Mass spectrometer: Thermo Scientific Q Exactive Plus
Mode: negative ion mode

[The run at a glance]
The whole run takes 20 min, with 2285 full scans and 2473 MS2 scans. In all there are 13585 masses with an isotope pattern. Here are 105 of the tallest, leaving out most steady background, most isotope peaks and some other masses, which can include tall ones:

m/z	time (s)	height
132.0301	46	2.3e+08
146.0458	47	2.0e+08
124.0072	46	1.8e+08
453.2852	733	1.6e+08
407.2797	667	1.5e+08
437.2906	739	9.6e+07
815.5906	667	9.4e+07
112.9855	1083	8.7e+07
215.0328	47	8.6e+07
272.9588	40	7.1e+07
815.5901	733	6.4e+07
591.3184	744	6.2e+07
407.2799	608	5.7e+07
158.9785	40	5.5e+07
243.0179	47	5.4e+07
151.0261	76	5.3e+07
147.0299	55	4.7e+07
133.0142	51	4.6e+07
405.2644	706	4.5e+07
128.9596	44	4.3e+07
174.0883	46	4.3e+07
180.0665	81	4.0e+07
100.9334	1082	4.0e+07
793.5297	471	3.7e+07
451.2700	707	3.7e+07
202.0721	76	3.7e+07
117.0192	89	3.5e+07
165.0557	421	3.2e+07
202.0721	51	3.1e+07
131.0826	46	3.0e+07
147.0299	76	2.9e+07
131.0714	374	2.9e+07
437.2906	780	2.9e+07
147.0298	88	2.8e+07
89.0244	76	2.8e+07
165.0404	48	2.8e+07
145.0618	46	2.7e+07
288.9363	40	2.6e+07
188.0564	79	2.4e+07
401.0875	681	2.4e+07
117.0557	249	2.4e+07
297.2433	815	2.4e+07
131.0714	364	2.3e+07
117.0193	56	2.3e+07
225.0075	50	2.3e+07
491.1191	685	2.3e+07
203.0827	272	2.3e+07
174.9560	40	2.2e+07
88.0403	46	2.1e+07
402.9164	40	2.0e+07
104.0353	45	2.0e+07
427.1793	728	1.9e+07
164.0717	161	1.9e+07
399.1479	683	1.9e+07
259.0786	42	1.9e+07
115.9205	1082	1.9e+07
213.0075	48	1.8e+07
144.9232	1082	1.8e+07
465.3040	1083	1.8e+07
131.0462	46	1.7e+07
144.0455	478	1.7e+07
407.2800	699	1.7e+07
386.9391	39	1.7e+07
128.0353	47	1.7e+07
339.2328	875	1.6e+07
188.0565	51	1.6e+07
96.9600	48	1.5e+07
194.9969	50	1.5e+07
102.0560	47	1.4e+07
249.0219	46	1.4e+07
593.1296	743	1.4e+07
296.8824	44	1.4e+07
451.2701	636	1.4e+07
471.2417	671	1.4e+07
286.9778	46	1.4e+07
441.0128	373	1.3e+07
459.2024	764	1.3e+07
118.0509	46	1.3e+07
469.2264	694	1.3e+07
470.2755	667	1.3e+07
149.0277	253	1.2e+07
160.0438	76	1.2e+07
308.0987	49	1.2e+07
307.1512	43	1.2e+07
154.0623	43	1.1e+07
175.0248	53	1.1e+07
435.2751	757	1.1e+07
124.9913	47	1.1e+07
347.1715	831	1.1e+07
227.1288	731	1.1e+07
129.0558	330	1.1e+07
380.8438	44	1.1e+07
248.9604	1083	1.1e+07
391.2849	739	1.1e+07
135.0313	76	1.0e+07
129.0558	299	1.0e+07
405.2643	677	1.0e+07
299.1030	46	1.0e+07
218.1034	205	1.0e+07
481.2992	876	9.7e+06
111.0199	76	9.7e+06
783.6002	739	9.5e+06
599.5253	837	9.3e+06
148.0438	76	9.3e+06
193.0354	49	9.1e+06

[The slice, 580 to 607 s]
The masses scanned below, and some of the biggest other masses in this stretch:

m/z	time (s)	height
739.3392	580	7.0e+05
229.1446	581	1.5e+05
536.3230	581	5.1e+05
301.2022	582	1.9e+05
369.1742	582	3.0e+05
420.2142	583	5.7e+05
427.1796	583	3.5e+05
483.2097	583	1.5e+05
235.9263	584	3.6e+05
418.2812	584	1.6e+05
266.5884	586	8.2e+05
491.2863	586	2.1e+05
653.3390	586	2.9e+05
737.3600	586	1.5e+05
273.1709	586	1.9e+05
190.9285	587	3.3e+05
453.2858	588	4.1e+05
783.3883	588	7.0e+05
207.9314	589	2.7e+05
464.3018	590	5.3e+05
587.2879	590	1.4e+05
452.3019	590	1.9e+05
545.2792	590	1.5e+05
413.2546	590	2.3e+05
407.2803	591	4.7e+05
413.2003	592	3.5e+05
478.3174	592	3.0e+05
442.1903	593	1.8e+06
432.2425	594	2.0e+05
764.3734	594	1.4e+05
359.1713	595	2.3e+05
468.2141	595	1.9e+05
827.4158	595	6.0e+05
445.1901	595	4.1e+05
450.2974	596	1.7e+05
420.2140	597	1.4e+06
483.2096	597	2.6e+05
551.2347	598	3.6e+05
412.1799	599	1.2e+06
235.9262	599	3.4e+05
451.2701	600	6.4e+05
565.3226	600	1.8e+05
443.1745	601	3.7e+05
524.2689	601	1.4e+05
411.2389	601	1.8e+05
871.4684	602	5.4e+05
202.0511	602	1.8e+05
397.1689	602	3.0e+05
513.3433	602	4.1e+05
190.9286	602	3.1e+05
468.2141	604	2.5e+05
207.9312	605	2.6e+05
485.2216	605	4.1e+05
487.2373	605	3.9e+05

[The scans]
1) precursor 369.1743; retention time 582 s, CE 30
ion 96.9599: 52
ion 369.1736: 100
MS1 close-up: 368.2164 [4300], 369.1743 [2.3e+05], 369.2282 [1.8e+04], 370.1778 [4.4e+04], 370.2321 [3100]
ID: [M-H]- of C19H30O5S; a weak lead is epiandrosterone sulfate, CC12CCC3C(CCC4CC(OS(=O)(=O)O)CCC43C)C1CCC2=O or something close to it.
Chance of each structure for C19H30O5S [M-H]-:
  epiandrosterone sulfate, CC12CCC3C(CCC4CC(OS(=O)(=O)O)CCC43C)C1CCC2=O, p=0.48
  CC12CCCC1C1CC=C3CC(O)(OS(=O)(=O)O)CCC3(C)C1CC2, p=0.08
  CC12CCC(OS(=O)(=O)O)CC1=CCC1C2CCC2(C)C(O)CCC12, p=0.07
  5alpha-dihydrotestosterone sulfate, CC12CCC(=O)CC1CCC1C2CCC2(C)C(OS(=O)(=O)O)CCC12, p=0.05
  other, p=0.32
Peak formulas, by exact mass:
  369.1736 C19H29O5S- precursor
  96.9599 HO4S-

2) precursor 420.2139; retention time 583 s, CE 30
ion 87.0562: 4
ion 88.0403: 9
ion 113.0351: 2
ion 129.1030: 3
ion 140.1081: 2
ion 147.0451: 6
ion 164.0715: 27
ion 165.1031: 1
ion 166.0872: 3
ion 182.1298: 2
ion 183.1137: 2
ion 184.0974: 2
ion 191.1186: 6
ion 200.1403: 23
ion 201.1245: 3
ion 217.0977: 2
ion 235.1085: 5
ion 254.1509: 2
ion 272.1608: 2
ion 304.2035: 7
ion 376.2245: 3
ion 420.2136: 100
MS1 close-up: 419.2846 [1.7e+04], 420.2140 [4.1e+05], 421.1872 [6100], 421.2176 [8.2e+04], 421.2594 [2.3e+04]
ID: Ion C21H30N3O6-, likely [M-H]- of C21H31N3O6; structure open.
Chance of each structure for C21H31N3O6 [M-H]-:
  CC(C)CC(NC(=O)C(C)O)C(=O)NC(C)C(=O)NC(Cc1ccccc1)C(=O)O (in silico), p=0.08
  CCC(C)C(NC(=O)C(C)O)C(=O)NC(C)C(=O)NC(Cc1ccccc1)C(=O)O (in silico), p=0.04
  other, p=0.88
Peak formulas, by exact mass:
  420.2136 C21H30N3O6- precursor
  376.2245 C20H30N3O4- (loss of CO2)
  304.2035 C17H26N3O2-
  272.1608 C12H22N3O4-
  254.1509 C12H20N3O3-
  235.1085 C12H15N2O3-
  217.0977 C12H13N2O2-
  201.1245 C9H17N2O3-
  200.1403 C9H18N3O2-
  191.1186 C11H15N2O-
  184.0974 C9H14NO3-
  183.1137 C9H15N2O2-
  182.1298 C9H16N3O-
  166.0872 C9H12NO2-
  165.1031 C9H13N2O-
  164.0715 C9H10NO2-
  147.0451 C9H7O2-
  140.1081 C8H14NO-
  129.1030 C6H13N2O-
  113.0351 C4H5N2O2-
  88.0403 C3H6NO2-
  87.0562 C3H7N2O-

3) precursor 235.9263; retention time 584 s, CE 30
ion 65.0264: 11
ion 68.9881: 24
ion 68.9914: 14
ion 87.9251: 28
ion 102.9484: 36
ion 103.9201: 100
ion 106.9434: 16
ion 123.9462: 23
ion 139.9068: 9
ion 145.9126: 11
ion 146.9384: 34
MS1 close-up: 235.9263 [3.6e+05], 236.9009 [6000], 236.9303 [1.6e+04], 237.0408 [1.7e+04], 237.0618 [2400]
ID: Reads as inorganic or metal-containing ion.

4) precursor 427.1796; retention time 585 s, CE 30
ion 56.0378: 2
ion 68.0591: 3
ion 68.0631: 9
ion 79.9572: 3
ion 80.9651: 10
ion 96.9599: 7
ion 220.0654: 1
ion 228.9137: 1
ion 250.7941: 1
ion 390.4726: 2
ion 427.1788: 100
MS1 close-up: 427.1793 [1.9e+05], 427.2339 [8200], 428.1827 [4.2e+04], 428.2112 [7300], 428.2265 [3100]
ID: Ion C21H31O7S-, likely [M-H]- of C21H32O7S; structure open. Class: Steroids and steroid derivatives. A better scan would help confirm this.
Peak formulas, by exact mass:
  427.1788 C21H31O7S- precursor
  96.9599 HO4S-
  80.9651 HO3S-

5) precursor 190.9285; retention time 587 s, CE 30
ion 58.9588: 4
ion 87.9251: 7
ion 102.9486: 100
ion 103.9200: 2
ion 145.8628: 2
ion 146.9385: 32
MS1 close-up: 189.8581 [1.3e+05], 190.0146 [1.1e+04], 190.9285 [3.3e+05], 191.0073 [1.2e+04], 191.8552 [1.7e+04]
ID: Reads as inorganic or metal-containing ion.

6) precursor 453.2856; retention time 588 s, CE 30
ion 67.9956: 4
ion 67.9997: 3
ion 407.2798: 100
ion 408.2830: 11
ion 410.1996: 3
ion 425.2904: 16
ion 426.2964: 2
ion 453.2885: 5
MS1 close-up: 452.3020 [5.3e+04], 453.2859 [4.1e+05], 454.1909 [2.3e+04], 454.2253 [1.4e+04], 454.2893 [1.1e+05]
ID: Tentative composition C25H41O7-.
Peak formulas, by exact mass:
  453.2885 C25H41O7- precursor
  425.2904 C24H41O6- (loss of CO)
  407.2798 C24H39O5- (loss of CH2O2)

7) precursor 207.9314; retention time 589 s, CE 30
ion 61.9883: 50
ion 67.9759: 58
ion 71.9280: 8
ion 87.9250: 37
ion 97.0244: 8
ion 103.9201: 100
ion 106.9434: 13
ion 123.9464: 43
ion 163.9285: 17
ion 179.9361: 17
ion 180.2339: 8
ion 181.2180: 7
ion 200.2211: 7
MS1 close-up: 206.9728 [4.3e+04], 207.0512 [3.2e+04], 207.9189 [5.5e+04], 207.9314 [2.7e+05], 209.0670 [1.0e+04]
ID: Reads as inorganic or metal-containing ion.

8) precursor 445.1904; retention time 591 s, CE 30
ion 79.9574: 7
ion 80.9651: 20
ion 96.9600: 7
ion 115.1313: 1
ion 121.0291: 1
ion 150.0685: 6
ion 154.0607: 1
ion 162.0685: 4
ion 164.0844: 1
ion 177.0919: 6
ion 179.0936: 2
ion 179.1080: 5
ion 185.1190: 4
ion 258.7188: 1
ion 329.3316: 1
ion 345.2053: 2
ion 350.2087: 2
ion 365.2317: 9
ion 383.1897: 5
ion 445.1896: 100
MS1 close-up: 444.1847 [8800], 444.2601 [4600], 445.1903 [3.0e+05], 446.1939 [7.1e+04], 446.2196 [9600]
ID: Ion C21H33O8S-, likely [M-H]- of C21H34O8S; structure open. A better scan would help confirm this.
Peak formulas, by exact mass:
  445.1896 C21H33O8S- precursor
  383.1897 C20H31O5S- (loss of CH2O3)
  350.2087 C20H30O5-•
  185.1190 C10H17O3-
  179.1080 C11H15O2-
  177.0919 C11H13O2-
  162.0685 C10H10O2-•
  150.0685 C9H10O2-•
  121.0291 C7H5O2-
  96.9600 HO4S-
  80.9651 HO3S-

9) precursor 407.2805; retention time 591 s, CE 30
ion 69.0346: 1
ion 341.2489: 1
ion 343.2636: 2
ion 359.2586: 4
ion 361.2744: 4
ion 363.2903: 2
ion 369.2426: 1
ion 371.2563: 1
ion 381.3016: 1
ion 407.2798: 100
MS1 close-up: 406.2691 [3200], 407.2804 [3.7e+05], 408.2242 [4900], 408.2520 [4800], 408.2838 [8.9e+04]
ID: The ion is C24H39O5-. Class: Steroids and steroid derivatives.
Peak formulas, by exact mass:
  407.2798 C24H39O5- precursor
  363.2903 C23H39O3- (loss of CO2)
  361.2744 C23H37O3- (loss of CH2O2)
  359.2586 C23H35O3- (loss of CH4O2)
  343.2636 C23H35O2- (loss of CH2O2 + H2O)
  341.2489 C23H33O2-
  69.0346 C4H5O-

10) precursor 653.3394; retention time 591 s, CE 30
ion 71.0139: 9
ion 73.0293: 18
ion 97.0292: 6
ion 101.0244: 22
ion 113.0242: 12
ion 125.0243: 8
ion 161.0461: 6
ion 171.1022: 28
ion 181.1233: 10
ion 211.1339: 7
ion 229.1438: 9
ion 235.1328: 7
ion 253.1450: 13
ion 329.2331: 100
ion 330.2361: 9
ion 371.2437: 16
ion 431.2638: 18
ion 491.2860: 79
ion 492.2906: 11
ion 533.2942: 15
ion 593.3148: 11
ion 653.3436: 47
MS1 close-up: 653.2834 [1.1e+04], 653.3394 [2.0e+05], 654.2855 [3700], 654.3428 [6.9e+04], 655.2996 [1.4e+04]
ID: The ion is C30H53O15-.
Peak formulas, by exact mass:
  653.3436 C30H53O15- precursor
  491.2860 C24H43O10-
  431.2638 C22H39O8-
  371.2437 C20H35O6-
  329.2331 C18H33O5-
  253.1450 C14H21O4-
  235.1328 C14H19O3-
  229.1438 C12H21O4-
  211.1339 C12H19O3-
  181.1233 C11H17O2-
  171.1022 C9H15O3-
  161.0461 C6H9O5-
  125.0243 C6H5O3-
  113.0242 C5H5O3-
  101.0244 C4H5O3-
  97.0292 C5H5O2-
  73.0293 C3H5O2-
  71.0139 C3H3O2-

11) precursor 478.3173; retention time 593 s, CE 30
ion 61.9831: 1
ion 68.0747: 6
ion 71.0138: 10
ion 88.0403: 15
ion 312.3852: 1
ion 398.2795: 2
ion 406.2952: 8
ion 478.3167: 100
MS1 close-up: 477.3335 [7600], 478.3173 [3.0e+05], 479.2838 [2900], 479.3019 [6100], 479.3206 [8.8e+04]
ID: Tentative composition C27H44NO6-. Class: Steroids and steroid derivatives.
Peak formulas, by exact mass:
  478.3167 C27H44NO6- precursor
  406.2952 C24H40NO4- (loss of C3H4O2)
  88.0403 C3H6NO2-
  71.0138 C3H3O2-

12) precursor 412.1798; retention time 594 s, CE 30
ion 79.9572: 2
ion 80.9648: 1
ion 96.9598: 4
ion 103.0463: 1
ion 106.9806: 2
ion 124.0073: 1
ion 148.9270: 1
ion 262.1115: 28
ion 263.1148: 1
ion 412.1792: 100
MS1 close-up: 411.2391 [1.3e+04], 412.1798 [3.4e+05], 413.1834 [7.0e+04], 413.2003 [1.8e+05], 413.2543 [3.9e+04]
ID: Tentative composition C20H30NO6S-.
Chance of each structure for C20H31NO6S [M-H]-:
  Cc1c(O)cc2c(c1C)OC(C)(CCCC(C)C(=O)NCCS(=O)(=O)O)CC2 (in silico), p=0.15
  other, p=0.85
Peak formulas, by exact mass:
  412.1792 C20H30NO6S- precursor
  262.1115 C11H20NO4S-
  106.9806 C2H3O3S-
  96.9598 HO4S-

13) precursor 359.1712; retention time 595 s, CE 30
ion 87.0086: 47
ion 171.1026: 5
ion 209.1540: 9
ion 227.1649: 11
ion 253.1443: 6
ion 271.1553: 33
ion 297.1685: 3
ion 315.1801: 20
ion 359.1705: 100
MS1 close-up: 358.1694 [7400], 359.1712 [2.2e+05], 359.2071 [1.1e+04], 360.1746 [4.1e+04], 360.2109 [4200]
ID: The ion is C17H27O8-.
Peak formulas, by exact mass:
  359.1705 C17H27O8- precursor
  315.1801 C16H27O6- (loss of CO2)
  271.1553 C14H23O5- (loss of C3H4O3)
  253.1443 C14H21O4-
  227.1649 C13H23O3-
  209.1540 C13H21O2-
  171.1026 C9H15O3-
  87.0086 C3H3O3-

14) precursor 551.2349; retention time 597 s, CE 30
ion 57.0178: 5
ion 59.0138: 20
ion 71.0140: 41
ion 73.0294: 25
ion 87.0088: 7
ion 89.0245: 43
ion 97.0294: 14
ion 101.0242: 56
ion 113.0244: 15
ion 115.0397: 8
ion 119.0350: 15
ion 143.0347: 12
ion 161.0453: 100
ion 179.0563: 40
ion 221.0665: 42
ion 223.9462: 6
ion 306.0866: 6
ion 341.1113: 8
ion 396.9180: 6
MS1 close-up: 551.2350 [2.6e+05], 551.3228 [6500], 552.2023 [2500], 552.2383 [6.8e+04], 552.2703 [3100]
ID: Ion C24H39O14-, likely [M+HCOO]- of C23H38O12; structure open.
Peak formulas, by exact mass:
  221.0665 C8H13O7-
  179.0563 C6H11O6-
  161.0453 C6H9O5-
  143.0347 C6H7O4-
  119.0350 C4H7O4-
  115.0397 C5H7O3-
  113.0244 C5H5O3-
  101.0242 C4H5O3-
  97.0294 C5H5O2-
  89.0245 C3H5O3-
  87.0088 C3H3O3-
  73.0294 C3H5O2-
  71.0140 C3H3O2-
  59.0138 C2H3O2-

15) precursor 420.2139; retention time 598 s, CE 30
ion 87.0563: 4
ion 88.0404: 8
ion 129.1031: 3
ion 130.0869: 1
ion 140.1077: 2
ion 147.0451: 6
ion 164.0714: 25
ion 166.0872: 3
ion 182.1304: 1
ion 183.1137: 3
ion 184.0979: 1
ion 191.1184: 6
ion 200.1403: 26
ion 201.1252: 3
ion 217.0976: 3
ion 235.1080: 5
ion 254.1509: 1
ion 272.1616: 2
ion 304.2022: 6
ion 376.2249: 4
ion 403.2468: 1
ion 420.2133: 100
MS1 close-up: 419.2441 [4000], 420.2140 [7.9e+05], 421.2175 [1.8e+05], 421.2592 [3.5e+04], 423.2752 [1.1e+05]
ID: Ion C21H30N3O6-, likely [M-H]- of C21H31N3O6; structure open.
Chance of each structure for C21H31N3O6 [M-H]-:
  CC(C)CC(NC(=O)C(C)O)C(=O)NC(C)C(=O)NC(Cc1ccccc1)C(=O)O (in silico), p=0.08
  CCC(C)C(NC(=O)C(C)O)C(=O)NC(C)C(=O)NC(Cc1ccccc1)C(=O)O (in silico), p=0.04
  other, p=0.88
Peak formulas, by exact mass:
  420.2133 C21H30N3O6- precursor
  376.2249 C20H30N3O4- (loss of CO2)
  304.2022 C17H26N3O2-
  272.1616 C12H22N3O4-
  254.1509 C12H20N3O3-
  235.1080 C12H15N2O3-
  217.0976 C12H13N2O2-
  201.1252 C9H17N2O3-
  200.1403 C9H18N3O2-
  191.1184 C11H15N2O-
  184.0979 C9H14NO3-
  183.1137 C9H15N2O2-
  182.1304 C9H16N3O-
  166.0872 C9H12NO2-
  164.0714 C9H10NO2-
  147.0451 C9H7O2-
  140.1077 C8H14NO-
  129.1031 C6H13N2O-
  88.0404 C3H6NO2-
  87.0563 C3H7N2O-

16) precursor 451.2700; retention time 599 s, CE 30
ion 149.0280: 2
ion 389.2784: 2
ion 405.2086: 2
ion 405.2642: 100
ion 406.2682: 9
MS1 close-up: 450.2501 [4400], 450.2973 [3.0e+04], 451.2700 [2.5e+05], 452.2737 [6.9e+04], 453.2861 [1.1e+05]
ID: The ion is C25H39O7-. Class: Steroids and steroid derivatives. A better scan would help confirm this.
Peak formulas, by exact mass:
  405.2642 C24H37O5- (loss of CH2O2)

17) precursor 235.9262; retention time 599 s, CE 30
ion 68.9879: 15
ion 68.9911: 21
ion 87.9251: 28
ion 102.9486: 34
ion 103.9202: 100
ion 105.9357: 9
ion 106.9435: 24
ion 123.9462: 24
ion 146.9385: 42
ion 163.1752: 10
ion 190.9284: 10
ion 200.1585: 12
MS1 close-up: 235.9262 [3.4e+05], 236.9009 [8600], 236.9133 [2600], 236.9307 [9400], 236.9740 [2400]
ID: Reads as inorganic or metal-containing ion.

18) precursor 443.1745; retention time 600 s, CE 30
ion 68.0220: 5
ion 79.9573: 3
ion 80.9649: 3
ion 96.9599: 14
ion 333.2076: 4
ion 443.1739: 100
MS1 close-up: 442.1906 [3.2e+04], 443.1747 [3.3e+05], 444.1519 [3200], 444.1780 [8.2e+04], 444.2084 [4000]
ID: Tentative composition C21H31O8S-. Class: Steroids and steroid derivatives.
Peak formulas, by exact mass:
  443.1739 C21H31O8S- precursor
  333.2076 C20H29O4-
  96.9599 HO4S-
  80.9649 HO3S-

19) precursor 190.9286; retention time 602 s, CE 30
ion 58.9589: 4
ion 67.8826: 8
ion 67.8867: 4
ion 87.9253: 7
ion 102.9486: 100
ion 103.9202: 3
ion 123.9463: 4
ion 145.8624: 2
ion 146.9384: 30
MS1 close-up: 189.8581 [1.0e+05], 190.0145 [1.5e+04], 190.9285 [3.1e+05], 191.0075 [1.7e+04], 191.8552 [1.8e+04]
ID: Reads as inorganic or metal-containing ion.

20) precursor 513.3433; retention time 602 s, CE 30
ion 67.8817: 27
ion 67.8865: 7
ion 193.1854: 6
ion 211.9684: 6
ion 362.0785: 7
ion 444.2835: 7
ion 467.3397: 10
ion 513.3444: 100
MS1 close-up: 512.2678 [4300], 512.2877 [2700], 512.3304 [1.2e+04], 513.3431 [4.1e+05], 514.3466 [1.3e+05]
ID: Tentative composition C28H49O8-.

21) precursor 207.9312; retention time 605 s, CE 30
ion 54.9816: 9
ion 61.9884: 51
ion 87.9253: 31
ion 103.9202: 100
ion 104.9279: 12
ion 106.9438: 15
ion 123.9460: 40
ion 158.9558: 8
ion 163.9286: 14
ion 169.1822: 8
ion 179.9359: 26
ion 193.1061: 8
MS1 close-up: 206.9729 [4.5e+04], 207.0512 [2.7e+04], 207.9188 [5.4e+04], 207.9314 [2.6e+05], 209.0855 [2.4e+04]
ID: Reads as inorganic or metal-containing ion.

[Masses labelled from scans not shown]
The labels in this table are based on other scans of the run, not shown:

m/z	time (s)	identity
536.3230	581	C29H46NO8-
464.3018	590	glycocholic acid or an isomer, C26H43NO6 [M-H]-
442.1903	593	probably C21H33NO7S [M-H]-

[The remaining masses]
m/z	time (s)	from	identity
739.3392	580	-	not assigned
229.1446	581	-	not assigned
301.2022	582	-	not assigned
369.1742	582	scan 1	tentatively epiandrosterone sulfate or an isomer, C19H30O5S [M-H]-
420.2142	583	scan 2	probably C21H31N3O6 [M-H]-
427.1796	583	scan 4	probably C21H32O7S [M-H]-
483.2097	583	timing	probably [M+NO3]- of the molecule that gives 420.2142 (C21H31N3O6)
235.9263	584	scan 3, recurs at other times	probably an inorganic or metal-containing ion (perhaps background, or a peak's tail)
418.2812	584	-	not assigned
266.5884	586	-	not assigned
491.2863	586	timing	probably an in-source fragment of the molecule that gives 653.3390 (C30H53O15-)
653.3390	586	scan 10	C30H53O15-
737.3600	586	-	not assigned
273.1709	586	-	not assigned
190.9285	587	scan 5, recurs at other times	probably an inorganic or metal-containing ion (perhaps background, or a peak's tail)
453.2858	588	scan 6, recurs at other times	tentatively C25H41O7- (perhaps background, or a peak's tail)
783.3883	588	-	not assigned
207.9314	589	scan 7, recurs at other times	probably an inorganic or metal-containing ion (perhaps background, or a peak's tail)
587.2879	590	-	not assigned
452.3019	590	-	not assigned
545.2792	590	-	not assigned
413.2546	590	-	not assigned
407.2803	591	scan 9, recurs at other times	C24H39O5- (perhaps background, or a peak's tail)
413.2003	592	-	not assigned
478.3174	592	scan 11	tentatively C27H44NO6-
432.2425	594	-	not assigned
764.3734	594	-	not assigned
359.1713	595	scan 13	C17H27O8-
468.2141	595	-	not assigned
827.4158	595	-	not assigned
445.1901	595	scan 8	probably C21H34O8S [M-H]-
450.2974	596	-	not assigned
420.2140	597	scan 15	probably C21H31N3O6 [M-H]-
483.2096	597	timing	probably [M+NO3]- of the molecule that gives 420.2140 (C21H31N3O6)
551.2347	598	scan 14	probably C23H38O12 [M+HCOO]-
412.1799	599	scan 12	tentatively C20H30NO6S-
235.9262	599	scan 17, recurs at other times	probably an inorganic or metal-containing ion (perhaps background, or a peak's tail)
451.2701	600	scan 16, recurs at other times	probably C25H39O7- (perhaps background, or a peak's tail)
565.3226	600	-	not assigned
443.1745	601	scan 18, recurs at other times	tentatively C21H31O8S- (perhaps background, or a peak's tail)
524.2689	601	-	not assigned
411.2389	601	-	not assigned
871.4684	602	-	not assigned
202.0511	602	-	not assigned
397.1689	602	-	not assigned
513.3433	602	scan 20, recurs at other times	tentatively C28H49O8- (perhaps background, or a peak's tail)
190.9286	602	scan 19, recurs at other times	probably an inorganic or metal-containing ion (perhaps background, or a peak's tail)
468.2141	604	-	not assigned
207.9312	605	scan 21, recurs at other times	probably an inorganic or metal-containing ion (perhaps background, or a peak's tail)
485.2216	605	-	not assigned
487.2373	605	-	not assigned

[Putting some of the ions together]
- At 583 s, 2 masses probably come from one molecule, C21H31N3O6: 420.2142 [M-H]- and 483.2097 [M+NO3]-.
- At 597 s, 2 masses probably come from one molecule, C21H31N3O6: 420.2140 [M-H]- and 483.2096 [M+NO3]-.